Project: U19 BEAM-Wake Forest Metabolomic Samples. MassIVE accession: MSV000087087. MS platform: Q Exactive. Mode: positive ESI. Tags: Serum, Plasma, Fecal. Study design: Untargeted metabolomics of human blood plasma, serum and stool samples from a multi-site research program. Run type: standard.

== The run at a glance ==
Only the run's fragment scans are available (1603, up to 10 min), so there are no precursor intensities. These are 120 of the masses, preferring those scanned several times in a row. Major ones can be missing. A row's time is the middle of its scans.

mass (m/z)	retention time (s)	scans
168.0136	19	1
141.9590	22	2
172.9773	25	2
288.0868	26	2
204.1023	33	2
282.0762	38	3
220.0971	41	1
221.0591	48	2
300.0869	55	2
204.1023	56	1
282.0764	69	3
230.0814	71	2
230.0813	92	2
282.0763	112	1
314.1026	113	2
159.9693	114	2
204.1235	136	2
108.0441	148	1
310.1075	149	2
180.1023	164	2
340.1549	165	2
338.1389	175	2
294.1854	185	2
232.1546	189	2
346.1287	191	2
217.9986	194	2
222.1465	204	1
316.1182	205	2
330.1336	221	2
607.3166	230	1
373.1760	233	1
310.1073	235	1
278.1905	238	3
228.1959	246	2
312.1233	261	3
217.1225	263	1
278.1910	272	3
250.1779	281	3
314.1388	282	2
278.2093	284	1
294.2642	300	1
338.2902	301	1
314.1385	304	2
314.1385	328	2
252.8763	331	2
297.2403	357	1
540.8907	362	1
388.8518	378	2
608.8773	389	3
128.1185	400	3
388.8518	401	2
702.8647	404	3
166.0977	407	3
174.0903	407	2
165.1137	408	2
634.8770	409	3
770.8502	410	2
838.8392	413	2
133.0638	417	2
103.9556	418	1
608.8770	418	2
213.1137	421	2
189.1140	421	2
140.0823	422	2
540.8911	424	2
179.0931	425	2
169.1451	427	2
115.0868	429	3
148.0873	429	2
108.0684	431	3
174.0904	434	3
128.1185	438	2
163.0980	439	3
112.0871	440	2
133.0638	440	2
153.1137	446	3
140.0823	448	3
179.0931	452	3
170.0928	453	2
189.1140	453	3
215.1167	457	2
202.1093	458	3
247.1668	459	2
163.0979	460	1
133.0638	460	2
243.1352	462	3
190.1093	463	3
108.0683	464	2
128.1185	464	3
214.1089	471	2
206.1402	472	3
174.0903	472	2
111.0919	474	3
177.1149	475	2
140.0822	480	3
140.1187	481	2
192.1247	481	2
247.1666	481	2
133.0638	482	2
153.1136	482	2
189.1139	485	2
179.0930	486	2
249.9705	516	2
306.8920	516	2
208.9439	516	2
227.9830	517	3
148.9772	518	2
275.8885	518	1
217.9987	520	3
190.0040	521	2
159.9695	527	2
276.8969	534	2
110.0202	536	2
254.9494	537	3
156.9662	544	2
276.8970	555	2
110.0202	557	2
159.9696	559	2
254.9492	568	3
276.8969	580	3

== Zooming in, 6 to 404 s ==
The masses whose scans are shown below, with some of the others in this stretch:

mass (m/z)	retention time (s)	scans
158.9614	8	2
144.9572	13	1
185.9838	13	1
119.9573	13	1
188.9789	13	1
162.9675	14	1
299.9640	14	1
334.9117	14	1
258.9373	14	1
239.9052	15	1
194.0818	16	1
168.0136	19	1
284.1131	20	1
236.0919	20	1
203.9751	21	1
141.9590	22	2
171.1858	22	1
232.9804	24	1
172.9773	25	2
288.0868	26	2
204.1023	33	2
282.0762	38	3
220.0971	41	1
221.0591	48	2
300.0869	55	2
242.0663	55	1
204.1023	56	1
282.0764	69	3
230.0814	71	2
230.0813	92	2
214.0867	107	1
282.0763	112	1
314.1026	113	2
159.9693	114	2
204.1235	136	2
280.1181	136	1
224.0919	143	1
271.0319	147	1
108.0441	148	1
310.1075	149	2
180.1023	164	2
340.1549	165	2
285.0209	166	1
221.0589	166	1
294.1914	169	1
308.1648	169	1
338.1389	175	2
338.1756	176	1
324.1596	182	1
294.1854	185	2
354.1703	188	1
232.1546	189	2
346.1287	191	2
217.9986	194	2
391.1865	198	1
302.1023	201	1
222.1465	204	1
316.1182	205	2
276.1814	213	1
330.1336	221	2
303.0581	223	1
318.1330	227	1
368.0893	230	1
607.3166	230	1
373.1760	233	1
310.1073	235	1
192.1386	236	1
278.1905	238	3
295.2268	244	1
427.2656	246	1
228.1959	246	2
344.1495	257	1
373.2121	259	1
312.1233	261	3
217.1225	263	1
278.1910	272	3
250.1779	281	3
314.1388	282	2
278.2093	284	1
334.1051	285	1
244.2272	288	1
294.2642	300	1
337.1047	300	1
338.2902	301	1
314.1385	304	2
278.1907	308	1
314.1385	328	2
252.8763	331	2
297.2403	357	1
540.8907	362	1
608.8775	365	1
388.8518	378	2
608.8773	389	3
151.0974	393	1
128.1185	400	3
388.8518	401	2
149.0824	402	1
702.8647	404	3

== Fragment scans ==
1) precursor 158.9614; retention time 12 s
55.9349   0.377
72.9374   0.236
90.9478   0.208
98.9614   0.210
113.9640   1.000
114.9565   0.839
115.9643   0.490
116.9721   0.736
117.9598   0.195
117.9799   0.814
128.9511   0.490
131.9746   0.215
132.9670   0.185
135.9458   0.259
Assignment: Reads as salt cluster ion.

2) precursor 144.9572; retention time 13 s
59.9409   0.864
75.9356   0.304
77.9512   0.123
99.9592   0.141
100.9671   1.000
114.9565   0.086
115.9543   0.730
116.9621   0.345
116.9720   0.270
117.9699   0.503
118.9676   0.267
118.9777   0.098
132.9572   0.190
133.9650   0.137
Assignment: Reads as inorganic or metal-containing ion.

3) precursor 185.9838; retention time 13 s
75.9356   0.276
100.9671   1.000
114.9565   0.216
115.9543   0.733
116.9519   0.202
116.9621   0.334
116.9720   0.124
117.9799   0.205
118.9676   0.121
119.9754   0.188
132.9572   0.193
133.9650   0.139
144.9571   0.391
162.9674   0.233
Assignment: Reads as inorganic or metal-containing ion.

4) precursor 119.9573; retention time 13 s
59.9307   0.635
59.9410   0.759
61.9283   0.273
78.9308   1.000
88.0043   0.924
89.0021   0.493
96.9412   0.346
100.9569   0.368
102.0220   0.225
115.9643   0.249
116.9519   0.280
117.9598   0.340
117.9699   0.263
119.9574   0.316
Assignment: Reads as inorganic or metal-containing ion.

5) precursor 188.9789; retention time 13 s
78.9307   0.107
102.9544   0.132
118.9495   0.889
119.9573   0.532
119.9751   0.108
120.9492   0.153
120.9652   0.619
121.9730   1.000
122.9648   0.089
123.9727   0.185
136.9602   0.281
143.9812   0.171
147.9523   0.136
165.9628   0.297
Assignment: Reads as inorganic or metal-containing ion.

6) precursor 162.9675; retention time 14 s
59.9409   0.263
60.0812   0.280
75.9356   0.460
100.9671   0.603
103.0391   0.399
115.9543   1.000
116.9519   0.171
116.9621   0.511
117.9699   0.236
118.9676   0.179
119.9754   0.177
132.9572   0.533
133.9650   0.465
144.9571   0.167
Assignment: Reads as inorganic or metal-containing ion.

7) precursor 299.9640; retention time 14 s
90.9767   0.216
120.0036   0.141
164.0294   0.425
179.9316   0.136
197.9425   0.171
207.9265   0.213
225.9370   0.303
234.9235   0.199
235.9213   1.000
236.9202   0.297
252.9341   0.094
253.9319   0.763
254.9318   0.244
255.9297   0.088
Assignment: Reads as inorganic or metal-containing ion. This scan alone may not settle the call.

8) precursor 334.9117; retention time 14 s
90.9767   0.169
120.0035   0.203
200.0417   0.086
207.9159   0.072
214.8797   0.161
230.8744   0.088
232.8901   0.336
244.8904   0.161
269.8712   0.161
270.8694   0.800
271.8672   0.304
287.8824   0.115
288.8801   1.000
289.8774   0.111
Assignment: Reads as inorganic or metal-containing ion.

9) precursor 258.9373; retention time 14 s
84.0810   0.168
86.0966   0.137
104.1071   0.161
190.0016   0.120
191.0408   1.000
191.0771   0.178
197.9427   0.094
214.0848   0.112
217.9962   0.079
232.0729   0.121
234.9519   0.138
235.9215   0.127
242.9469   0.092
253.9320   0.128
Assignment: Unknown.

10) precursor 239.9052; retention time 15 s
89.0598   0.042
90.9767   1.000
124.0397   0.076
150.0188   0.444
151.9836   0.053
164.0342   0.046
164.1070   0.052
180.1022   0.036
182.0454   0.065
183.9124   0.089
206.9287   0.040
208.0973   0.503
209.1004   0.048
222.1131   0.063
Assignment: Best ion formula, uncertain: C7HCl2NNaOS+. Some main peaks are unassigned, so the spectrum may be mixed.

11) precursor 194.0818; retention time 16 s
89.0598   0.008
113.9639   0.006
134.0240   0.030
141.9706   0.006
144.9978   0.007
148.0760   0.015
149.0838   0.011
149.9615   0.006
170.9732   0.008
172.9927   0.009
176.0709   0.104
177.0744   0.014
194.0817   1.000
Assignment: C10H12NO3+; most likely C10H11NO3 as [M+H]+. No structure assigned.
Annotated peaks:
89.0598 C4H9O2+
134.0240 C7H4NO2+ (loss of C3H8O)
148.0760 C9H10NO+ (loss of CH2O2)
149.0838 C9H11NO+•
176.0709 C10H10NO2+ (loss of H2O)
194.0817 C10H12NO3+ precursor

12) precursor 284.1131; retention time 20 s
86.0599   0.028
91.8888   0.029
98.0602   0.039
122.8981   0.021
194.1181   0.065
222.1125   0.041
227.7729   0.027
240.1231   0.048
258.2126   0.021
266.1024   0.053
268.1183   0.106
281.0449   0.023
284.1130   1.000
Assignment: The ion is C13H18NO6+.
Annotated peaks:
86.0599 C4H8NO+
98.0602 C5H8NO+
194.1181 C11H16NO2+ (loss of C2H2O4)
222.1125 C12H16NO3+ (loss of CH2O3)
240.1231 C12H18NO4+ (loss of CO2)
266.1024 C13H16NO5+ (loss of H2O)
284.1130 C13H18NO6+ precursor

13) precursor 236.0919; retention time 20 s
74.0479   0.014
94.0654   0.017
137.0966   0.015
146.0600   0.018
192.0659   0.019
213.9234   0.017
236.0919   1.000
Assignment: Best ion formula, uncertain: C12H14NO4+.
Annotated peaks:
94.0654 C6H8N+
137.0966 C9H13O+ (loss of C3HNO3)
146.0600 C9H8NO+ (loss of C3H6O3)
192.0659 C10H10NO3+ (loss of C2H4O)
236.0919 C12H14NO4+ precursor

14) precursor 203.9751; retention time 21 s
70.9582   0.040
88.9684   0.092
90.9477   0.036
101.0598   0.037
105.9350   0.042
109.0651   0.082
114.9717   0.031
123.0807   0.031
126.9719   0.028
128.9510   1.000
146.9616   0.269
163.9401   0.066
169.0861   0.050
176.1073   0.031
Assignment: Reads as inorganic or metal-containing ion.

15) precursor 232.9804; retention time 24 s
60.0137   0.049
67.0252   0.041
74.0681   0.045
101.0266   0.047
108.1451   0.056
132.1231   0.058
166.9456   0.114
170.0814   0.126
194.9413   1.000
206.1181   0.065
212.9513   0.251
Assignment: Reads as inorganic or metal-containing ion.

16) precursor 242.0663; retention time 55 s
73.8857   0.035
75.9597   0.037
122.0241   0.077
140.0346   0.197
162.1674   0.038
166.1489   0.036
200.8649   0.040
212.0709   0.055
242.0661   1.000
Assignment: Best ion formula, uncertain: C10H12NO6+.
Annotated peaks:
122.0241 C6H4NO2+
140.0346 C6H6NO3+
242.0661 C10H12NO6+ precursor

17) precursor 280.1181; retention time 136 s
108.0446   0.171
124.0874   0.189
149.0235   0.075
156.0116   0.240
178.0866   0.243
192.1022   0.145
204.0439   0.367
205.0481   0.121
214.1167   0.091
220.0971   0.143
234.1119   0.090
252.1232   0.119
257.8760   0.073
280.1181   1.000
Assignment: Best ion formula, uncertain: C14H18NO5+. This scan alone may not settle the call.

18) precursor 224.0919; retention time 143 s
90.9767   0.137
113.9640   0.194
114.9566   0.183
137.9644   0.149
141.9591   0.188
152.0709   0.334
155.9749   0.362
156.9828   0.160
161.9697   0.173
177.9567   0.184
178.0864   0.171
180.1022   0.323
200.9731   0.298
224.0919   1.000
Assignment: Best ion formula, uncertain: C11H14NO4+. Some main peaks are unassigned, so the spectrum may be mixed.

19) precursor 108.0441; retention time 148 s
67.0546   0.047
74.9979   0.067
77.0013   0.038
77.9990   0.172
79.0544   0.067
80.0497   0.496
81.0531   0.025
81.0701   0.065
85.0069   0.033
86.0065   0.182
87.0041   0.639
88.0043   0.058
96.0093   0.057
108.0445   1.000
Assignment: Best ion formula, uncertain: C6H6NO+. Possibly formed in the source.

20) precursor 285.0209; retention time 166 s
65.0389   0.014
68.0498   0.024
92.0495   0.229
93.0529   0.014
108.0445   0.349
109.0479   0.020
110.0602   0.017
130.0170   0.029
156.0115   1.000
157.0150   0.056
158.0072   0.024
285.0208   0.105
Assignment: Neutral formula C10H9ClN4O2S ([M+H]+); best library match Sulfachloropyridazine, SMILES Nc1ccc(S(=O)(=O)Nc2ccc(Cl)nn2)cc1. The spectrum does not separate it from Sulfaclozine (Nc1ccc(S(=O)(=O)Nc2cncc(Cl)n2)cc1). Compound class: Benzenoids / Benzene and substituted derivatives.
Annotated peaks:
65.0389 C5H5+
68.0498 C4H6N+
92.0495 C6H6N+
108.0445 C6H6NO+
110.0602 C6H8NO+
130.0170 C4H5ClN3+
156.0115 C6H6NO2S+
285.0208 C10H10ClN4O2S+ precursor

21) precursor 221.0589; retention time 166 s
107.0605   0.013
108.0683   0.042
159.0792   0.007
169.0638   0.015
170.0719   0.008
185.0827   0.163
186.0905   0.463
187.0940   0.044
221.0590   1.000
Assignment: C10H10ClN4+; most likely C10H9ClN4 as [M+H]+. No structure assigned.
Annotated peaks:
185.0827 C10H9N4+ (loss of HCl)
186.0905 C10H10N4+•
221.0590 C10H10ClN4+ precursor
Ranked candidates for C10H9ClN4 [M+H]+:
4-N-(6-chloropyridazin-3-yl)benzene-1,4-diamine, Nc1ccc(Nc2ccc(Cl)nn2)cc1: 0.15
4-N-(5-chloropyrimidin-2-yl)benzene-1,4-diamine, Nc1ccc(Nc2ncc(Cl)cn2)cc1: 0.04
Nc1ccc(Nc2nccc(Cl)n2)cc1 (in silico): 0.03
not listed: 0.78

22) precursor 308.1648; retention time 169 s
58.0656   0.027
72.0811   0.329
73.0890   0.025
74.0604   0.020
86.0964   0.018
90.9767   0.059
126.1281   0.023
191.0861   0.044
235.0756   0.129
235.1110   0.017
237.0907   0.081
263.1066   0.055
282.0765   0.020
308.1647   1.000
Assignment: The ion is C20H22NO2+.
Annotated peaks:
58.0656 C3H8N+
72.0811 C4H10N+
74.0604 C3H8NO+
86.0964 C5H12N+
126.1281 C8H16N+
191.0861 C15H11+
235.0756 C16H11O2+ (loss of C4H11N)
237.0907 C16H13O2+ (loss of C4H9N)
263.1066 C18H15O2+ (loss of C2H7N)
308.1647 C20H22NO2+ precursor

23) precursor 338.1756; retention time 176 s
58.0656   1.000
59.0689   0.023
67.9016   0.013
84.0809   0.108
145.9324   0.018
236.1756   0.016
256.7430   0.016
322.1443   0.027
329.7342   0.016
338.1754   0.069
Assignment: The ion is C21H24NO3+.
Annotated peaks:
58.0656 C3H8N+
84.0809 C5H10N+
338.1754 C21H24NO3+ precursor

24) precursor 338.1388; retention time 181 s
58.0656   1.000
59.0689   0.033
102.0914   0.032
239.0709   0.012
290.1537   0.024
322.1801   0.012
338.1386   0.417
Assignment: Candidate ion formulas, none certain: C20H20NO4+ 0.90.

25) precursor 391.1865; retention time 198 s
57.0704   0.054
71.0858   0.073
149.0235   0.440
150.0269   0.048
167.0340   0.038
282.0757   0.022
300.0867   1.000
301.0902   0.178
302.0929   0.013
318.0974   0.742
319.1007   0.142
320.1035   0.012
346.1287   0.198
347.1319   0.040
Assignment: Neutral losses: C2H7N to 346.1287. Candidate ion formulas, none certain: C20H27N2O6+ 0.17.

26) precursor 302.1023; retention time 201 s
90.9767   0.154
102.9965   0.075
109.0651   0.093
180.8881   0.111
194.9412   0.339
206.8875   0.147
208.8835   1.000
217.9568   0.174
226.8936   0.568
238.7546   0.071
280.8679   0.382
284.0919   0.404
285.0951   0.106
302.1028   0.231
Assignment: The ion is C16H16NO5+. This scan alone may not settle the call. Some main peaks are unassigned, so the spectrum may be mixed.

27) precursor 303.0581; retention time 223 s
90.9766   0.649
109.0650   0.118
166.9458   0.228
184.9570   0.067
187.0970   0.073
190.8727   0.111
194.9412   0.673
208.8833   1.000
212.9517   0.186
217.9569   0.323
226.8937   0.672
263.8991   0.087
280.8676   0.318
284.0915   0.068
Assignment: Reads as inorganic or metal-containing ion.

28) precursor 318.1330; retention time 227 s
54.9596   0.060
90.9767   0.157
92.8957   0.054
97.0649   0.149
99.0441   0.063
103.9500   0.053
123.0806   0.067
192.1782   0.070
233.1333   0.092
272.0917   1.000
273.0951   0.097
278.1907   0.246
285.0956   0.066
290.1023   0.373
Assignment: C17H20NO5+; most likely C17H19NO5 as [M+H]+. No structure assigned.
Annotated peaks:
97.0649 C6H9O+
99.0441 C5H7O2+
123.0806 C8H11O+
272.0917 C15H14NO4+ (loss of C2H6O)
290.1023 C15H16NO5+ (loss of C2H4)

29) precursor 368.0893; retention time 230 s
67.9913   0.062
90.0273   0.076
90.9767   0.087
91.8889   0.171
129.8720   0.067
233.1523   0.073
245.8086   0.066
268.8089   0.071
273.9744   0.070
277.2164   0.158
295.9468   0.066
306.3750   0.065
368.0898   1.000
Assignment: Best ion formula, uncertain: C18H19KNO5+. This ion alone may not settle the call.

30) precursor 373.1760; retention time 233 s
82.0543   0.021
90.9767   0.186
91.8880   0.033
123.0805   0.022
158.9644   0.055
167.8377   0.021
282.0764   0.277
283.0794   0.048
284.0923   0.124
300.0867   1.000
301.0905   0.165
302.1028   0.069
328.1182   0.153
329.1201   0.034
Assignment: Neutral losses: C2H7N to 328.1182. Candidate ion formulas, none certain: C20H25N2O5+ 0.34.

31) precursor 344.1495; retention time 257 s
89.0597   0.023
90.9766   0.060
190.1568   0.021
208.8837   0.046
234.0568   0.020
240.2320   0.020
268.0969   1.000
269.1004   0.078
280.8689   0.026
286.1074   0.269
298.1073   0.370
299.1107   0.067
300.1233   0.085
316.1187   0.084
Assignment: C19H22NO5+; most likely C19H21NO5 as [M+H]+. No structure assigned.
Annotated peaks:
268.0969 C16H14NO3+ (loss of C3H8O2)
286.1074 C16H16NO4+ (loss of C3H6O)
298.1073 C17H16NO4+ (loss of C2H6O)
300.1233 C17H18NO4+ (loss of C2H4O)
316.1187 C17H18NO5+ (loss of C2H4)

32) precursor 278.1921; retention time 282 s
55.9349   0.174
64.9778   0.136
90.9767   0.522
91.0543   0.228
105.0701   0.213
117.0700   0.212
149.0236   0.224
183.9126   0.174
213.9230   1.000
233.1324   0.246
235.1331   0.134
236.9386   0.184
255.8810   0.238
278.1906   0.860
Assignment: The ion is C20H24N+. Some main peaks are unassigned, so the spectrum may be mixed.

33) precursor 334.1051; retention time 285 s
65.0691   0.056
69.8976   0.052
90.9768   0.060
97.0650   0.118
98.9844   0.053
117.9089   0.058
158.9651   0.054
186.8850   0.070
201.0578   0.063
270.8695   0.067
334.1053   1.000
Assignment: The ion is C18H17NNaO4+. This ion alone may not settle the call.

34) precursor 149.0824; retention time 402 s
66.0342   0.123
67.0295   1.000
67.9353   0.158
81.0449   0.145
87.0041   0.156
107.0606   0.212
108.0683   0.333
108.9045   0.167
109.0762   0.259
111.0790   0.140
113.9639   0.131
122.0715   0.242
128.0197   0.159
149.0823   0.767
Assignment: C7H9N4+; most likely C7H8N4 as [M+H]+. No structure assigned.
Annotated peaks:
66.0342 C4H4N+ (loss of C3H5N3)
67.0295 C3H3N2+ (loss of C4H6N2)
81.0449 C4H5N2+ (loss of C3H4N2)
107.0606 C6H7N2+ (loss of CH2N2)
108.0683 C6H8N2+•
109.0762 C6H9N2+ (loss of CN2)
122.0715 C6H8N3+ (loss of HCN)
149.0823 C7H9N4+ precursor
Ranked candidates for C7H8N4 [M+H]+:
(2,6-dimethylpyrimidin-4-yl)cyanamide, Cc1cc(NC#N)nc(C)n1: 0.21
(4,6-Dimethylpyrimidin-2-yl)cyanamide, Cc1cc(C)nc(NC#N)n1: 0.21
5,7-dimethyl-[1,2,4]triazolo[1,5-a]pyrimidine, Cc1cc(C)n2ncnc2n1: 0.06
not listed: 0.52

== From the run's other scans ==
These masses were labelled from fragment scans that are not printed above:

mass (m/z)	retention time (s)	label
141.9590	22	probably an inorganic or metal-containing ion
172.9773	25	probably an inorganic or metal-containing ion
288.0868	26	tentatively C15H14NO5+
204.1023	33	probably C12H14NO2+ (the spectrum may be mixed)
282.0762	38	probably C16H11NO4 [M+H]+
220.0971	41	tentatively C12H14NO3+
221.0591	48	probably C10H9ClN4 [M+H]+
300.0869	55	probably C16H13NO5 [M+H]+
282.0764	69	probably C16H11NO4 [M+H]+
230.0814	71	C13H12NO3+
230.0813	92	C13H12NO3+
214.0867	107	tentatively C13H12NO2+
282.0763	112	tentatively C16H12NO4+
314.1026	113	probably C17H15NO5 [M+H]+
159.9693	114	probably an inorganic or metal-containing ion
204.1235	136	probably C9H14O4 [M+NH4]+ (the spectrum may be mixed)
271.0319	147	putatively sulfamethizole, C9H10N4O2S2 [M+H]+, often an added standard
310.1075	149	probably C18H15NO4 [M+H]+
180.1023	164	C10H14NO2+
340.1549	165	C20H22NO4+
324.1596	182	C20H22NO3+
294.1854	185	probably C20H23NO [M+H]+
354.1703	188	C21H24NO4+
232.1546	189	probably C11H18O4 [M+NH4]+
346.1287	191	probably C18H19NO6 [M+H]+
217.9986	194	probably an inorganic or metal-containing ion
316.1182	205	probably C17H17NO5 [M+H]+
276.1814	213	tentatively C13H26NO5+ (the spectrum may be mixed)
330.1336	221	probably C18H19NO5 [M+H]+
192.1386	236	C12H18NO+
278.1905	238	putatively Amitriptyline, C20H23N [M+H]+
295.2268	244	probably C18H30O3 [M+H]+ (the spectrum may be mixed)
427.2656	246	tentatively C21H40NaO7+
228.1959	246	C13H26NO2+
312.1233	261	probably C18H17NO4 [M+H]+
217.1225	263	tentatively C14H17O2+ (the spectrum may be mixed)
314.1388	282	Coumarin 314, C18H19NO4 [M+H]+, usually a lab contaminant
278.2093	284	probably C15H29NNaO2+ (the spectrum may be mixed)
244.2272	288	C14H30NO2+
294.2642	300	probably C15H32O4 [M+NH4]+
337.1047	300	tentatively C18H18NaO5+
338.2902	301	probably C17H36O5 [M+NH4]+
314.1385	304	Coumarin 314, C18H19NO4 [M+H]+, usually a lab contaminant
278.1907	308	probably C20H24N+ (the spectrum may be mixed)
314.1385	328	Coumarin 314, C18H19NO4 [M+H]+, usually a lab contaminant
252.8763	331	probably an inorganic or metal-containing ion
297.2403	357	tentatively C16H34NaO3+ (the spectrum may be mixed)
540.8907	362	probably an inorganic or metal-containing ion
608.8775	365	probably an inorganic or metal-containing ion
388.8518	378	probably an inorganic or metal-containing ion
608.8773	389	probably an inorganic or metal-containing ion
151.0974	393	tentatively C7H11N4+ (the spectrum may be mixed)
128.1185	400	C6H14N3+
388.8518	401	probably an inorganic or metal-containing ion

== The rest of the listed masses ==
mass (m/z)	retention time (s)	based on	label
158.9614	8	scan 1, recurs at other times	probably a salt cluster ion (perhaps background, or a peak's tail)
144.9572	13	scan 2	probably an inorganic or metal-containing ion
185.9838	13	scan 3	probably an inorganic or metal-containing ion
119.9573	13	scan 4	probably an inorganic or metal-containing ion
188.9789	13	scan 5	probably an inorganic or metal-containing ion
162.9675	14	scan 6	probably an inorganic or metal-containing ion
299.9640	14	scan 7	probably an inorganic or metal-containing ion
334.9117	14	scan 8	probably an inorganic or metal-containing ion
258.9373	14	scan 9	unlabelled
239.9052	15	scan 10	tentatively C7HCl2NNaOS+ (the spectrum may be mixed)
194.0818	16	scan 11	probably C10H11NO3 [M+H]+
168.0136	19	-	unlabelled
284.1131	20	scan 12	C13H18NO6+
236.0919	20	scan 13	tentatively C12H14NO4+
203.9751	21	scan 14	probably an inorganic or metal-containing ion
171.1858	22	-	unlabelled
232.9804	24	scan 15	probably an inorganic or metal-containing ion
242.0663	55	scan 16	tentatively C10H12NO6+
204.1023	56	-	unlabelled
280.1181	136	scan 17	tentatively C14H18NO5+
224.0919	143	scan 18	tentatively C11H14NO4+ (the spectrum may be mixed)
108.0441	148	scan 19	tentatively C6H6NO+
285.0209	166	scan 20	putatively Sulfachloropyridazine or an isomer, C10H9ClN4O2S [M+H]+, often an added standard
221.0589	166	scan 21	probably C10H9ClN4 [M+H]+
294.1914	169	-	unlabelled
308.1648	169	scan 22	C20H22NO2+
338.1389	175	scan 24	unlabelled
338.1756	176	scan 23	C21H24NO3+
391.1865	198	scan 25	unlabelled
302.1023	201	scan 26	probably C16H16NO5+ (the spectrum may be mixed)
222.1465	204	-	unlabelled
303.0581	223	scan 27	probably an inorganic or metal-containing ion
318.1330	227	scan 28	probably C17H19NO5 [M+H]+
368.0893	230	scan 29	tentatively C18H19KNO5+
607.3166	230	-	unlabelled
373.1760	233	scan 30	unlabelled
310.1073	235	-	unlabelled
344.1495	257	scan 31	probably C19H21NO5 [M+H]+
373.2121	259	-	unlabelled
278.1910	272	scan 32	probably C20H24N+ (the spectrum may be mixed)
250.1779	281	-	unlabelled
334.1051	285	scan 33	probably C18H17NNaO4+
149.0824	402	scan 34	probably C7H8N4 [M+H]+
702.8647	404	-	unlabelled